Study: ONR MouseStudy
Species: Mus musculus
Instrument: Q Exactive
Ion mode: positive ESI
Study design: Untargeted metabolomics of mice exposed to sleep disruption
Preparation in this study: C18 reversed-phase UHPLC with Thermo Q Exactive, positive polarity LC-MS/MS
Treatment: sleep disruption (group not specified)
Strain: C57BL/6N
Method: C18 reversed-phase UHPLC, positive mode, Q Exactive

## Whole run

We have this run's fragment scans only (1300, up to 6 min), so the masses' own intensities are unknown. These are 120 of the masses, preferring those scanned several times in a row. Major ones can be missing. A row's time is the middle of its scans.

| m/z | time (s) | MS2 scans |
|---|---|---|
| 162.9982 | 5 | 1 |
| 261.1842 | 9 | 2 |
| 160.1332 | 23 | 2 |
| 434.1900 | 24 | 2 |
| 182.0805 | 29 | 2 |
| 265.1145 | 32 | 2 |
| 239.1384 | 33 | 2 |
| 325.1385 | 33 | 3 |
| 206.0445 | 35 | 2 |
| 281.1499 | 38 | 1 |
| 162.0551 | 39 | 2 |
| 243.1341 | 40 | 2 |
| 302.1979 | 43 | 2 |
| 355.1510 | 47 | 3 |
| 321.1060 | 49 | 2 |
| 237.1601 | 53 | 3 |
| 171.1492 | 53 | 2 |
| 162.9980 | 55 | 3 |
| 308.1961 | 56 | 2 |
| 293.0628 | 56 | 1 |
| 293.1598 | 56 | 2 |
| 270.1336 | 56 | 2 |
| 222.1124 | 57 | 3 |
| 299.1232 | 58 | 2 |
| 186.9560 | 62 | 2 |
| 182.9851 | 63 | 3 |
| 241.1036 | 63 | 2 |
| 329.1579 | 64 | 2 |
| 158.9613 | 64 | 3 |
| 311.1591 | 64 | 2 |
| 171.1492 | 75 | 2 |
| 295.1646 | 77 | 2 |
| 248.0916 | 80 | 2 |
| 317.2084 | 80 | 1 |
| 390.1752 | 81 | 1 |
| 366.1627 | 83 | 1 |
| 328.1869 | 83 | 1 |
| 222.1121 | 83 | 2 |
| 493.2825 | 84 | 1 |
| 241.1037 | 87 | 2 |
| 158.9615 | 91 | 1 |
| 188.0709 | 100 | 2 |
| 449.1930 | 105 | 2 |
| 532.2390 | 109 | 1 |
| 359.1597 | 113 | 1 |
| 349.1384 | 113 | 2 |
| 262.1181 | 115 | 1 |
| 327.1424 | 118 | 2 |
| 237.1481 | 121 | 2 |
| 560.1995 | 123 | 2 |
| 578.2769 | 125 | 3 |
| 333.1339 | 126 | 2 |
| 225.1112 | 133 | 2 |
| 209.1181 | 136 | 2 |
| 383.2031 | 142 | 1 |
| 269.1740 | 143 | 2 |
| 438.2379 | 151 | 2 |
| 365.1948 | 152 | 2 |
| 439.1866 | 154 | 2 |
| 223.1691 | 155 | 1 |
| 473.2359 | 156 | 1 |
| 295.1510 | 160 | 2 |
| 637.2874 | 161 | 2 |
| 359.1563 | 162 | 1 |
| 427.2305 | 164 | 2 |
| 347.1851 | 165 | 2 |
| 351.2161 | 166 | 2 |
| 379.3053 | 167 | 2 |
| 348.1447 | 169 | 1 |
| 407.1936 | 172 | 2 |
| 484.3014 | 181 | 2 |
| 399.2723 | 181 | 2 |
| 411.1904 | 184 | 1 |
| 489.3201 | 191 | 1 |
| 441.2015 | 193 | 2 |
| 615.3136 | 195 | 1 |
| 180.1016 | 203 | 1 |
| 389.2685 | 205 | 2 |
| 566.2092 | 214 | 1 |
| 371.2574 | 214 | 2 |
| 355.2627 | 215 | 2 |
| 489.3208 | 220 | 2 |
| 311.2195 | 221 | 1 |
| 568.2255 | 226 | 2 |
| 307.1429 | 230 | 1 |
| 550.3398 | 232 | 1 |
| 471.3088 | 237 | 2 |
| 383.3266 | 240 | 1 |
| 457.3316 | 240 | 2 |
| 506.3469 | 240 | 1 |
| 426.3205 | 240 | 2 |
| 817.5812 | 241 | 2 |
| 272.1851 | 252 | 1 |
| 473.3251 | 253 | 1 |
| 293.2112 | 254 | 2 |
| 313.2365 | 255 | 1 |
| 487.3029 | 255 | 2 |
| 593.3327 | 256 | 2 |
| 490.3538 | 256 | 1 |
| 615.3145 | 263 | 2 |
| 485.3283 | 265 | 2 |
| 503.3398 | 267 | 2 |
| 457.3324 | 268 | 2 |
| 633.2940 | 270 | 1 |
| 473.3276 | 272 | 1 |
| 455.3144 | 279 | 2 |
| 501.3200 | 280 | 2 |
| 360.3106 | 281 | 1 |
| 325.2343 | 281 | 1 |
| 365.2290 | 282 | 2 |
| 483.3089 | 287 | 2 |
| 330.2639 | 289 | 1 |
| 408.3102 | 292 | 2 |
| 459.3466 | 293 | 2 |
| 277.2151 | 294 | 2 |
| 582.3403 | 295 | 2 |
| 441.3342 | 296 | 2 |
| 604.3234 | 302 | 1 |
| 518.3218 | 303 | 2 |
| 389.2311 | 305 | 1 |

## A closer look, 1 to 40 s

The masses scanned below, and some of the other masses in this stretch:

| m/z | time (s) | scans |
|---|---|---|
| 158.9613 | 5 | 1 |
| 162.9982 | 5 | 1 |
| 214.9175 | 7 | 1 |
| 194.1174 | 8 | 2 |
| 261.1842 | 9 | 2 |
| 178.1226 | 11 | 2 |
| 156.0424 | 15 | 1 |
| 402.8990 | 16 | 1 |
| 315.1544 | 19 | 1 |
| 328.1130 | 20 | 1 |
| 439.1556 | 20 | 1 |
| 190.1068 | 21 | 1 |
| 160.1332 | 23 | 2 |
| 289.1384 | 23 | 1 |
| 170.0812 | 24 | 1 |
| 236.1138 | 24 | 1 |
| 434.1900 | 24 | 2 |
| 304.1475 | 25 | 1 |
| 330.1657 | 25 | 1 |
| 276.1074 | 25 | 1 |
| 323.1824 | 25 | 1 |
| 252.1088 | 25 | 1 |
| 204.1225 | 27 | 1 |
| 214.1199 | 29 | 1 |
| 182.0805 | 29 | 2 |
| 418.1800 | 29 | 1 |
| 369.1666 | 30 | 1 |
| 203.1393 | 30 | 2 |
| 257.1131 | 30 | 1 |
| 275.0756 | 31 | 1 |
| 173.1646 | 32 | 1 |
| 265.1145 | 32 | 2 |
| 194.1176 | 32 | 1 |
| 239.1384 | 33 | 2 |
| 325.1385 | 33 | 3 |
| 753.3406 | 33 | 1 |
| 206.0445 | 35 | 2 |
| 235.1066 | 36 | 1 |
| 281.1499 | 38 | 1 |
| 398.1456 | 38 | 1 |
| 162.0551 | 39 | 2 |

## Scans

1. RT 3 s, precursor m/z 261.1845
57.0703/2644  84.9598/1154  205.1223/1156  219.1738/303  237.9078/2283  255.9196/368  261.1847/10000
Best ion formula, uncertain: C17H25O2+. This scan alone may not settle the call.
Peak assignments: 261.1847 precursor; 219.1738 C15H23O+ loss of C2H2O; 205.1223 C13H17O2+ loss of C4H8; 57.0703 C4H9+

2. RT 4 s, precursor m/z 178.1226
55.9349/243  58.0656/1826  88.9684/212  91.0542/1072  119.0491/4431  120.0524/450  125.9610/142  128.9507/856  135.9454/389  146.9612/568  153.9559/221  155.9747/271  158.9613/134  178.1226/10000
[M]+ of C11H16NO; a weak lead is trimethyl(phenacyl)azanium, C[N+](C)(C)CC(=O)c1ccccc1 or something close to it.
Peak assignments: 178.1226 precursor; 119.0491 C8H7O+ loss of C3H9N; 91.0542 C7H7+ loss of C4H9NO; 58.0656 C3H8N+
Candidates for C11H16NO [M]+, with the chance of each: trimethyl(phenacyl)azanium, C[N+](C)(C)CC(=O)c1ccccc1 (0.44); other (0.56)

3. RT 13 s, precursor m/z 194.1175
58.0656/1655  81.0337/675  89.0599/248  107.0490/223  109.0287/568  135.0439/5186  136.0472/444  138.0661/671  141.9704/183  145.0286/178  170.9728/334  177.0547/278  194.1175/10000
[M]+ of C11H16NO2; best candidate, uncertain: (4-carboxyphenyl)methyl-trimethylazanium, C[N+](C)(C)Cc1ccc(C(=O)O)cc1.
Peak assignments: 194.1175 precursor; 135.0439 C8H7O2+ loss of C3H9N; 109.0287 C6H5O2+ loss of C5H11N; 107.0490 C7H7O+ loss of C4H9NO; 81.0337 C5H5O+; 58.0656 C3H8N+
Candidates for C11H16NO2 [M]+, with the chance of each: (4-carboxyphenyl)methyl-trimethylazanium, C[N+](C)(C)Cc1ccc(C(=O)O)cc1 (0.54); (3-carboxyphenyl)methyl-trimethylazanium, C[N+](C)(C)Cc1cccc(C(=O)O)c1 (0.06); other (0.40)

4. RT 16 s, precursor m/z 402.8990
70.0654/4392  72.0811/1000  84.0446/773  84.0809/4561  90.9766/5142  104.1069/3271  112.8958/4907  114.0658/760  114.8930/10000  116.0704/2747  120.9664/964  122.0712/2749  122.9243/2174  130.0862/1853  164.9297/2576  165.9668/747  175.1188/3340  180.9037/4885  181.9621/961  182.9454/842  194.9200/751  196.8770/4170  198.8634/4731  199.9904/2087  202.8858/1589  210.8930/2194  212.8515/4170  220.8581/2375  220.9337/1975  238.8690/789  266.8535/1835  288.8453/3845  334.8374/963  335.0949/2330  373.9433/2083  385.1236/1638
Reads as inorganic or metal-containing ion.

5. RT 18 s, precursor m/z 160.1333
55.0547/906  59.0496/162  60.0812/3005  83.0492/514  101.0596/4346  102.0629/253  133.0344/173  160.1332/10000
Composition C8H18NO2+; not identified further.
Peak assignments: 160.1332 precursor; 101.0596 C5H9O2+ loss of C3H9N; 83.0492 C5H7O+; 60.0812 C3H10N+; 55.0547 C4H7+

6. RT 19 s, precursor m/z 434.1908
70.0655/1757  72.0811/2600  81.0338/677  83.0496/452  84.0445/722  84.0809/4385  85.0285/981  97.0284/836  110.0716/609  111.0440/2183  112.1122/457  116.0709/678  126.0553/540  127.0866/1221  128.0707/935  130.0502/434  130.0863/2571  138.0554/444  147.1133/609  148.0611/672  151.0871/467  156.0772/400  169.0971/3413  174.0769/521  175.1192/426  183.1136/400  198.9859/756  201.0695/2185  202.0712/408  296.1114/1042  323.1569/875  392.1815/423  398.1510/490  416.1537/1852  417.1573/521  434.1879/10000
Best ion formula, uncertain: C17H32N5O4S2+. This scan alone may not settle the call.
Peak assignments: 434.1879 precursor; 416.1537 C17H28N4O4S2+•; 323.1569 C12H27N4O2S2+; 183.1136 C9H15N2O2+; 175.1192 C6H15N4O2+; 169.0971 C8H13N2O2+; 156.0772 C6H10N3O2+; 151.0871 C8H11N2O+; 147.1133 C6H15N2O2+; 138.0554 C7H8NO2+; 130.0863 C6H12NO2+; 130.0502 C5H8NO3+; 128.0707 C6H10NO2+; 127.0866 C6H11N2O+; 126.0553 C6H8NO2+; 116.0709 C5H10NO2+; 112.1122 C7H14N+; 111.0440 C6H7O2+; 110.0716 C5H8N3+; 97.0284 C5H5O2+; 85.0285 C4H5O2+; 84.0809 C5H10N+; 84.0445 C4H6NO+; 83.0496 C5H7O+; 81.0338 C5H5O+; 72.0811 C4H10N+; 70.0655 C4H8N+

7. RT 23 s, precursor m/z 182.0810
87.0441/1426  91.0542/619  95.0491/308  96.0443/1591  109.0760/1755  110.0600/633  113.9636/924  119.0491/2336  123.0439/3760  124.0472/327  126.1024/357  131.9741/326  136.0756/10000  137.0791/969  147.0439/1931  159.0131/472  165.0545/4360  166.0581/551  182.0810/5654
[M+H]+ of C9H11NO3. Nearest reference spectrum Tyrosine, NC(Cc1ccc(O)cc1)C(=O)O; the fit is partial, so an isomer is as likely. Class: Organic acids and derivatives > Carboxylic acids and derivatives.
Peak assignments: 182.0810 precursor; 165.0545 C9H9O3+ loss of NH3; 147.0439 C9H7O2+ loss of H2O + NH3; 136.0756 C8H10NO+ loss of CH2O2; 123.0439 C7H7O2+ loss of C2H5NO; 119.0491 C8H7O+ loss of CH5NO2; 95.0491 C6H7O+ loss of C3H5NO2; 91.0542 C7H7+ loss of C2H5NO3

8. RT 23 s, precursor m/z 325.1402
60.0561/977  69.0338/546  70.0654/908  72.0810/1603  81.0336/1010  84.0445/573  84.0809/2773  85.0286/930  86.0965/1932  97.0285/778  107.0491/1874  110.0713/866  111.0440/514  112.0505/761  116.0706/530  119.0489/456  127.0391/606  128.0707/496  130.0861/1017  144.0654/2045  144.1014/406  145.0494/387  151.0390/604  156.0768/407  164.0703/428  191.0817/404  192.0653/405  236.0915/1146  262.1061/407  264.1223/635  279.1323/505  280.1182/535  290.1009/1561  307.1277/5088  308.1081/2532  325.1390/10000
Likely formula C15H20N2O6 ([M+H]+, ion C15H21N2O6+).
Peak assignments: 325.1390 precursor; 307.1277 C15H19N2O5+ loss of H2O; 290.1009 C15H16NO5+ loss of H2O + NH3; 280.1182 C14H18NO5+ loss of CH3NO; 279.1323 C14H19N2O4+ loss of CH2O2; 264.1223 C14H18NO4+ loss of CH3NO2; 262.1061 C14H16NO4+ loss of CH5NO2; 236.0915 C12H14NO4+ loss of C3H7NO2; 192.0653 C10H10NO3+; 191.0817 C10H11N2O2+; 164.0703 C9H10NO2+; 151.0390 C8H7O3+; 145.0494 C6H9O4+; 144.1014 C7H14NO2+; 144.0654 C6H10NO3+; 130.0861 C6H12NO2+; 128.0707 C6H10NO2+; 127.0391 C6H7O3+; 119.0489 C8H7O+; 116.0706 C5H10NO2+; 111.0440 C6H7O2+; 107.0491 C7H7O+; 97.0285 C5H5O2+; 86.0965 C5H12N+; 85.0286 C4H5O2+; 84.0809 C5H10N+; 84.0445 C4H6NO+; 81.0336 C5H5O+; 72.0810 C4H10N+; 70.0654 C4H8N+; 69.0338 C4H5O+

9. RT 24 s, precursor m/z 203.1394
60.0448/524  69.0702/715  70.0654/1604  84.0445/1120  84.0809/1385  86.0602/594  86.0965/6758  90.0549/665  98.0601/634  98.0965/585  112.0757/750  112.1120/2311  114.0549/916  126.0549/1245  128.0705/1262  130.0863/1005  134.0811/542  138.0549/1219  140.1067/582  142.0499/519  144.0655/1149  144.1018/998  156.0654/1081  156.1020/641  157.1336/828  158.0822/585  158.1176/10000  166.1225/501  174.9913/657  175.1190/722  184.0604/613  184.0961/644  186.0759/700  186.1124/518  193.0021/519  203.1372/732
Composition C9H19N2O3+; not identified further.
Peak assignments: 203.1372 precursor; 186.1124 C9H16NO3+ loss of NH3; 158.1176 C8H16NO2+ loss of CH3NO; 157.1336 C8H17N2O+ loss of CH2O2; 156.1020 C8H14NO2+ loss of CH5NO; 144.1018 C7H14NO2+ loss of C2H5NO; 144.0655 C6H10NO3+ loss of C3H9N; 140.1067 C8H14NO+ loss of CH5NO2; 134.0811 C5H12NO3+ loss of C4H7N; 130.0863 C6H12NO2+ loss of C3H7NO; 128.0705 C6H10NO2+ loss of C3H9NO; 126.0549 C6H8NO2+; 114.0549 C5H8NO2+ loss of C4H11NO; 112.1120 C7H14N+ loss of C2H5NO3; 112.0757 C6H10NO+ loss of C3H9NO2; 98.0965 C6H12N+; 98.0601 C5H8NO+; 90.0549 C3H8NO2+; 86.0965 C5H12N+; 86.0602 C4H8NO+; 84.0809 C5H10N+; 84.0445 C4H6NO+; 70.0654 C4H8N+; 69.0702 C5H9+; 60.0448 C2H6NO+

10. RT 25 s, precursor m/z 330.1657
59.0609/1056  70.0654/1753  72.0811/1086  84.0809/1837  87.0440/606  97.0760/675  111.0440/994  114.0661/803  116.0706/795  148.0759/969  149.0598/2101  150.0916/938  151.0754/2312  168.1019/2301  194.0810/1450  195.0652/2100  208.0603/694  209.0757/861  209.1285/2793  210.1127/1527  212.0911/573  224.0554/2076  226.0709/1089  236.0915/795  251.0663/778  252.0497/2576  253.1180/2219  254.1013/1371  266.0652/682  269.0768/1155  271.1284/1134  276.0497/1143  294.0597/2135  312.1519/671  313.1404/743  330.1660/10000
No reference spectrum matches. No formula scored well. Losses from the precursor: NH3 to 313.1404. Low-mass fragments fit 150.0916 C9H12NO+, 116.0706 C5H10NO2+, 97.0760 C5H9N2+, 87.0440 C4H7O2+, 84.0809 C5H10N+, 72.0811 C4H10N+, 70.0654 C4H8N+, 59.0609 C2H7N2+. Commonly read as 84.0809 (lysine or pipecolate immonium), 70.0654 (proline immonium), though other structures fit.

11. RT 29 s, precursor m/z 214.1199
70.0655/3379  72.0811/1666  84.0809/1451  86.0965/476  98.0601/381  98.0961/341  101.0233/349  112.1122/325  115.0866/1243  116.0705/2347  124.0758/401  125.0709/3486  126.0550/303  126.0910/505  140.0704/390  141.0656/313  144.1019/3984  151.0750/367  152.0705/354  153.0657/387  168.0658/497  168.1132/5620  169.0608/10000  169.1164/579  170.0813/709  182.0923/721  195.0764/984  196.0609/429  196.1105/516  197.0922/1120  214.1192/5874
Best ion formula, uncertain: C9H16N3O3+.
Peak assignments: 214.1192 precursor; 197.0922 C9H13N2O3+ loss of NH3; 182.0923 C8H12N3O2+ loss of CH4O; 170.0813 C8H12NO3+ loss of CH4N2; 169.0608 C7H9N2O3+ loss of C2H7N; 168.1132 C8H14N3O+ loss of CH2O2; 168.0658 C8H10NO3+ loss of CH6N2; 144.1019 C7H14NO2+ loss of C2H2N2O; 126.0910 C7H12NO+ loss of C2H4N2O2; 125.0709 C6H9N2O+ loss of C3H7NO2; 124.0758 C7H10NO+ loss of C2H6N2O2; 116.0705 C5H10NO2+ loss of C4H6N2O; 115.0866 C5H11N2O+ loss of C4H5NO2; 86.0965 C5H12N+; 84.0809 C5H10N+; 72.0811 C4H10N+; 70.0655 C4H8N+

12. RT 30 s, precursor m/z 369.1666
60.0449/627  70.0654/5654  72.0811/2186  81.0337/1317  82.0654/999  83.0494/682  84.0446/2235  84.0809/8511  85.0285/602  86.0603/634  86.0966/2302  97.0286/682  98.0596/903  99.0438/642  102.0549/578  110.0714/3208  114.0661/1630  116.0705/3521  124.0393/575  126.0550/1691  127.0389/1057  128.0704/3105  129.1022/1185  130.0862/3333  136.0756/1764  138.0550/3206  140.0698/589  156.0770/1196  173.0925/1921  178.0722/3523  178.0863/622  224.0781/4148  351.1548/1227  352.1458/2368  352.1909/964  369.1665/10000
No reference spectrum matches. No formula scored well. Low-mass fragments fit 126.0550 C6H8NO2+, 116.0705 C5H10NO2+, 102.0549 C4H8NO2+, 97.0286 C5H5O2+, 86.0966 C5H12N+, 86.0603 C4H8NO+, 85.0285 C4H5O2+, 84.0809 C5H10N+, 84.0446 C4H6NO+, 83.0494 C5H7O+, 82.0654 C5H8N+, 81.0337 C5H5O+, 72.0811 C4H10N+, 70.0654 C4H8N+, 60.0449 C2H6NO+. Commonly read as 86.0966 (leucine or isoleucine immonium), 84.0809 (lysine or pipecolate immonium), 84.0446 (glutamate or glutamine fragment), though other structures fit.

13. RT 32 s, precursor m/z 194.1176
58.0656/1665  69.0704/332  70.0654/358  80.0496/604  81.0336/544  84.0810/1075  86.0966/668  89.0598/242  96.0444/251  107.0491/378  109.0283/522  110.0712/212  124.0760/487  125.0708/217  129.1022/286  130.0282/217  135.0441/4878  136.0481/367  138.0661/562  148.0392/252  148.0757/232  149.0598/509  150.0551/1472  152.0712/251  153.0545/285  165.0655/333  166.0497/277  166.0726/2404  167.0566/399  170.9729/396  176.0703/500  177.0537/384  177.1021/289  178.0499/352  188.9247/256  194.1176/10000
Likely formula C11H15NO2 ([M+H]+, ion C11H16NO2+).
Peak assignments: 194.1176 precursor; 152.0712 C8H10NO2+ loss of C3H6; 150.0551 C8H8NO2+ loss of C3H8; 149.0598 C9H9O2+ loss of C2H7N; 148.0757 C9H10NO+ loss of C2H6O; 135.0441 C8H7O2+ loss of C3H9N; 124.0760 C7H10NO+ loss of C4H6O; 109.0283 C6H5O2+ loss of C5H11N; 107.0491 C7H7O+ loss of C4H9NO; 96.0444 C5H6NO+ loss of C6H10O; 86.0966 C5H12N+; 84.0810 C5H10N+; 81.0336 C5H5O+; 80.0496 C5H6N+; 70.0654 C4H8N+; 69.0704 C5H9+; 58.0656 C3H8N+

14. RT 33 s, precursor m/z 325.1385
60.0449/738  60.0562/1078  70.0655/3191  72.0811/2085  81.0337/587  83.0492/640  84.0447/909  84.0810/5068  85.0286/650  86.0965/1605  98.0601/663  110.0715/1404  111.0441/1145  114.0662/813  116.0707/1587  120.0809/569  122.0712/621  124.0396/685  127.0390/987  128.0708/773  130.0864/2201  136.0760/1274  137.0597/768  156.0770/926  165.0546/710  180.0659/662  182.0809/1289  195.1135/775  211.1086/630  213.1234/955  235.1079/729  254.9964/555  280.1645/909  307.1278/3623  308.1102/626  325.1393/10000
Likely formula C15H20N2O6 ([M+H]+, ion C15H21N2O6+). This scan alone may not settle the call.
Peak assignments: 325.1393 precursor; 307.1278 C15H19N2O5+ loss of H2O; 235.1079 C12H15N2O3+ loss of C3H6O3; 213.1234 C10H17N2O3+; 211.1086 C10H15N2O3+; 195.1135 C10H15N2O2+; 182.0809 C9H12NO3+; 180.0659 C9H10NO3+; 165.0546 C9H9O3+; 137.0597 C8H9O2+; 136.0760 C8H10NO+; 130.0864 C6H12NO2+; 128.0708 C6H10NO2+; 127.0390 C6H7O3+; 124.0396 C6H6NO2+; 120.0809 C8H10N+; 116.0707 C5H10NO2+; 111.0441 C6H7O2+; 98.0601 C5H8NO+; 86.0965 C5H12N+; 85.0286 C4H5O2+; 84.0810 C5H10N+; 84.0447 C4H6NO+; 83.0492 C5H7O+; 81.0337 C5H5O+; 72.0811 C4H10N+; 70.0655 C4H8N+; 60.0449 C2H6NO+

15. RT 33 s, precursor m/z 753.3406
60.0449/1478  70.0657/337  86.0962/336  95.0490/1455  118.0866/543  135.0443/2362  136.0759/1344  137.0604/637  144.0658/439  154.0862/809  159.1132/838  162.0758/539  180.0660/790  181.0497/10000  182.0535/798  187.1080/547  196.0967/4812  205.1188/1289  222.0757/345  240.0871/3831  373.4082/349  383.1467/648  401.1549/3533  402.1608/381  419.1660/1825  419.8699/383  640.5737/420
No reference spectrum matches. No formula scored well. Low-mass fragments fit 137.0604 C8H9O2+, 136.0759 C8H10NO+, 118.0866 C5H12NO2+, 60.0449 C2H6NO+.

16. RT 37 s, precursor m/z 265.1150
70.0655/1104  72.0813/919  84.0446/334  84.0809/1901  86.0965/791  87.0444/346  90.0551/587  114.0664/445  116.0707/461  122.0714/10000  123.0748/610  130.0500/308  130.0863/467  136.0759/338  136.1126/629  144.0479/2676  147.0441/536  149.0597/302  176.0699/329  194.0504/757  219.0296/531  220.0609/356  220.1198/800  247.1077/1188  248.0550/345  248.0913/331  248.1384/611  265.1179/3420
Best ion formula, uncertain: C11H18N2NaO4+. Another ion of the same compound would help confirm this.

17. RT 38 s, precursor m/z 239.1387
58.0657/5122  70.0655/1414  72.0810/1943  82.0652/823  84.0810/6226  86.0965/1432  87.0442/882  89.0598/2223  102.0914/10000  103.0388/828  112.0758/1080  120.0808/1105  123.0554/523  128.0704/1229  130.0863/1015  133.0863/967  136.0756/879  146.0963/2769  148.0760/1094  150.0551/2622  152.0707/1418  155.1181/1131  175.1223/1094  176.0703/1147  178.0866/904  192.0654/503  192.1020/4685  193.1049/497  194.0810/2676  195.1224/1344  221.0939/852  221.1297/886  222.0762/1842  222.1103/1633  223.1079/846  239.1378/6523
Composition C12H19N2O3+; not identified further.
Peak assignments: 239.1378 precursor; 223.1079 C11H15N2O3+ loss of CH4; 194.0810 C10H12NO3+ loss of C2H7N; 192.1020 C11H14NO2+ loss of CH5NO; 178.0866 C10H12NO2+ loss of C2H7NO; 176.0703 C10H10NO2+; 175.1223 C11H15N2+ loss of CH2O2 + H2O; 155.1181 C8H15N2O+ loss of C4H4O2; 152.0707 C8H10NO2+ loss of C4H9NO; 150.0551 C8H8NO2+ loss of C4H11NO; 148.0760 C9H10NO+ loss of C3H9NO2; 146.0963 C10H12N+ loss of C2H7NO3; 136.0756 C8H10NO+; 130.0863 C6H12NO2+; 128.0704 C6H10NO2+; 123.0554 C6H7N2O+; 120.0808 C8H10N+; 112.0758 C6H10NO+; 103.0388 C4H7O3+; 102.0914 C5H12NO+; 87.0442 C4H7O2+; 86.0965 C5H12N+; 84.0810 C5H10N+; 82.0652 C5H8N+; 72.0810 C4H10N+; 70.0655 C4H8N+; 58.0657 C3H8N+

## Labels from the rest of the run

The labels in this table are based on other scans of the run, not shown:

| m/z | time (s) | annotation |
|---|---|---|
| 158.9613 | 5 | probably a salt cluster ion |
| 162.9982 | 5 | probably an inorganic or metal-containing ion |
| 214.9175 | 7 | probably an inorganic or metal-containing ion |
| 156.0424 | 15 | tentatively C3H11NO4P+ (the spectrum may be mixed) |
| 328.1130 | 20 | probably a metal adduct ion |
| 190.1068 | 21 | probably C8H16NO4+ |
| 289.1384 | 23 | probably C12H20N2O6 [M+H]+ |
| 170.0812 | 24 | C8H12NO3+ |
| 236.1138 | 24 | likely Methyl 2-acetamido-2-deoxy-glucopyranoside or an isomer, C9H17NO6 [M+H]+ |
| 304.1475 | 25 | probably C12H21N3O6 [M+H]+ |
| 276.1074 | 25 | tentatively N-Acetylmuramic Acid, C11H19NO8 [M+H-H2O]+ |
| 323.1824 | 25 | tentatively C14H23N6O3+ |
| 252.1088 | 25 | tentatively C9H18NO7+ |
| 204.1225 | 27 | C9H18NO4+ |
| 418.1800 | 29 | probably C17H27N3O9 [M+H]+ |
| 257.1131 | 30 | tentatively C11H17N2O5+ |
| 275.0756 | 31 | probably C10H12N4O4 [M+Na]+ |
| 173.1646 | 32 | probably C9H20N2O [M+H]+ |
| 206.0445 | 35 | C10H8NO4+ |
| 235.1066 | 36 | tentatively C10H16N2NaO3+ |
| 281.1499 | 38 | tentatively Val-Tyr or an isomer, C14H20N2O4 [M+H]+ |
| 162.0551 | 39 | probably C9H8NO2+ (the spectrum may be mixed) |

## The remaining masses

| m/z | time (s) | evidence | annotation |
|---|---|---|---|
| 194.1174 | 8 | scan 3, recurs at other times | tentatively (4-carboxyphenyl)methyl-trimethylazanium, C11H16NO2 [M]+, usually a lab contaminant (perhaps background, or a peak's tail) |
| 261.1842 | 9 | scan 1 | tentatively C17H25O2+ |
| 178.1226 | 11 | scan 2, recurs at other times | tentatively trimethyl(phenacyl)azanium or an isomer, C11H16NO [M]+ (perhaps background, or a peak's tail) |
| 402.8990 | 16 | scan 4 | probably an inorganic or metal-containing ion |
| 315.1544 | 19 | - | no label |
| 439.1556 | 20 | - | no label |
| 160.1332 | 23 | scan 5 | C8H18NO2+ |
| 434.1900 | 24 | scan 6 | tentatively C17H32N5O4S2+ |
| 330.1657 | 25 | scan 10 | no label |
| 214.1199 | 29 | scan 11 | tentatively C9H16N3O3+ |
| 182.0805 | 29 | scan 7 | tentatively Tyrosine or an isomer, C9H11NO3 [M+H]+ |
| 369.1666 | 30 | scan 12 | no label |
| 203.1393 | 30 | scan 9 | C9H19N2O3+ |
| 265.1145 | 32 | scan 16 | tentatively C11H18N2NaO4+ |
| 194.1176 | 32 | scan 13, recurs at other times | probably C11H15NO2 [M+H]+ (perhaps background, or a peak's tail) |
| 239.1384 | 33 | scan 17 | C12H19N2O3+ |
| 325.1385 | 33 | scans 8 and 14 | probably C15H20N2O6 [M+H]+ |
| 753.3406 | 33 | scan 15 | no label |
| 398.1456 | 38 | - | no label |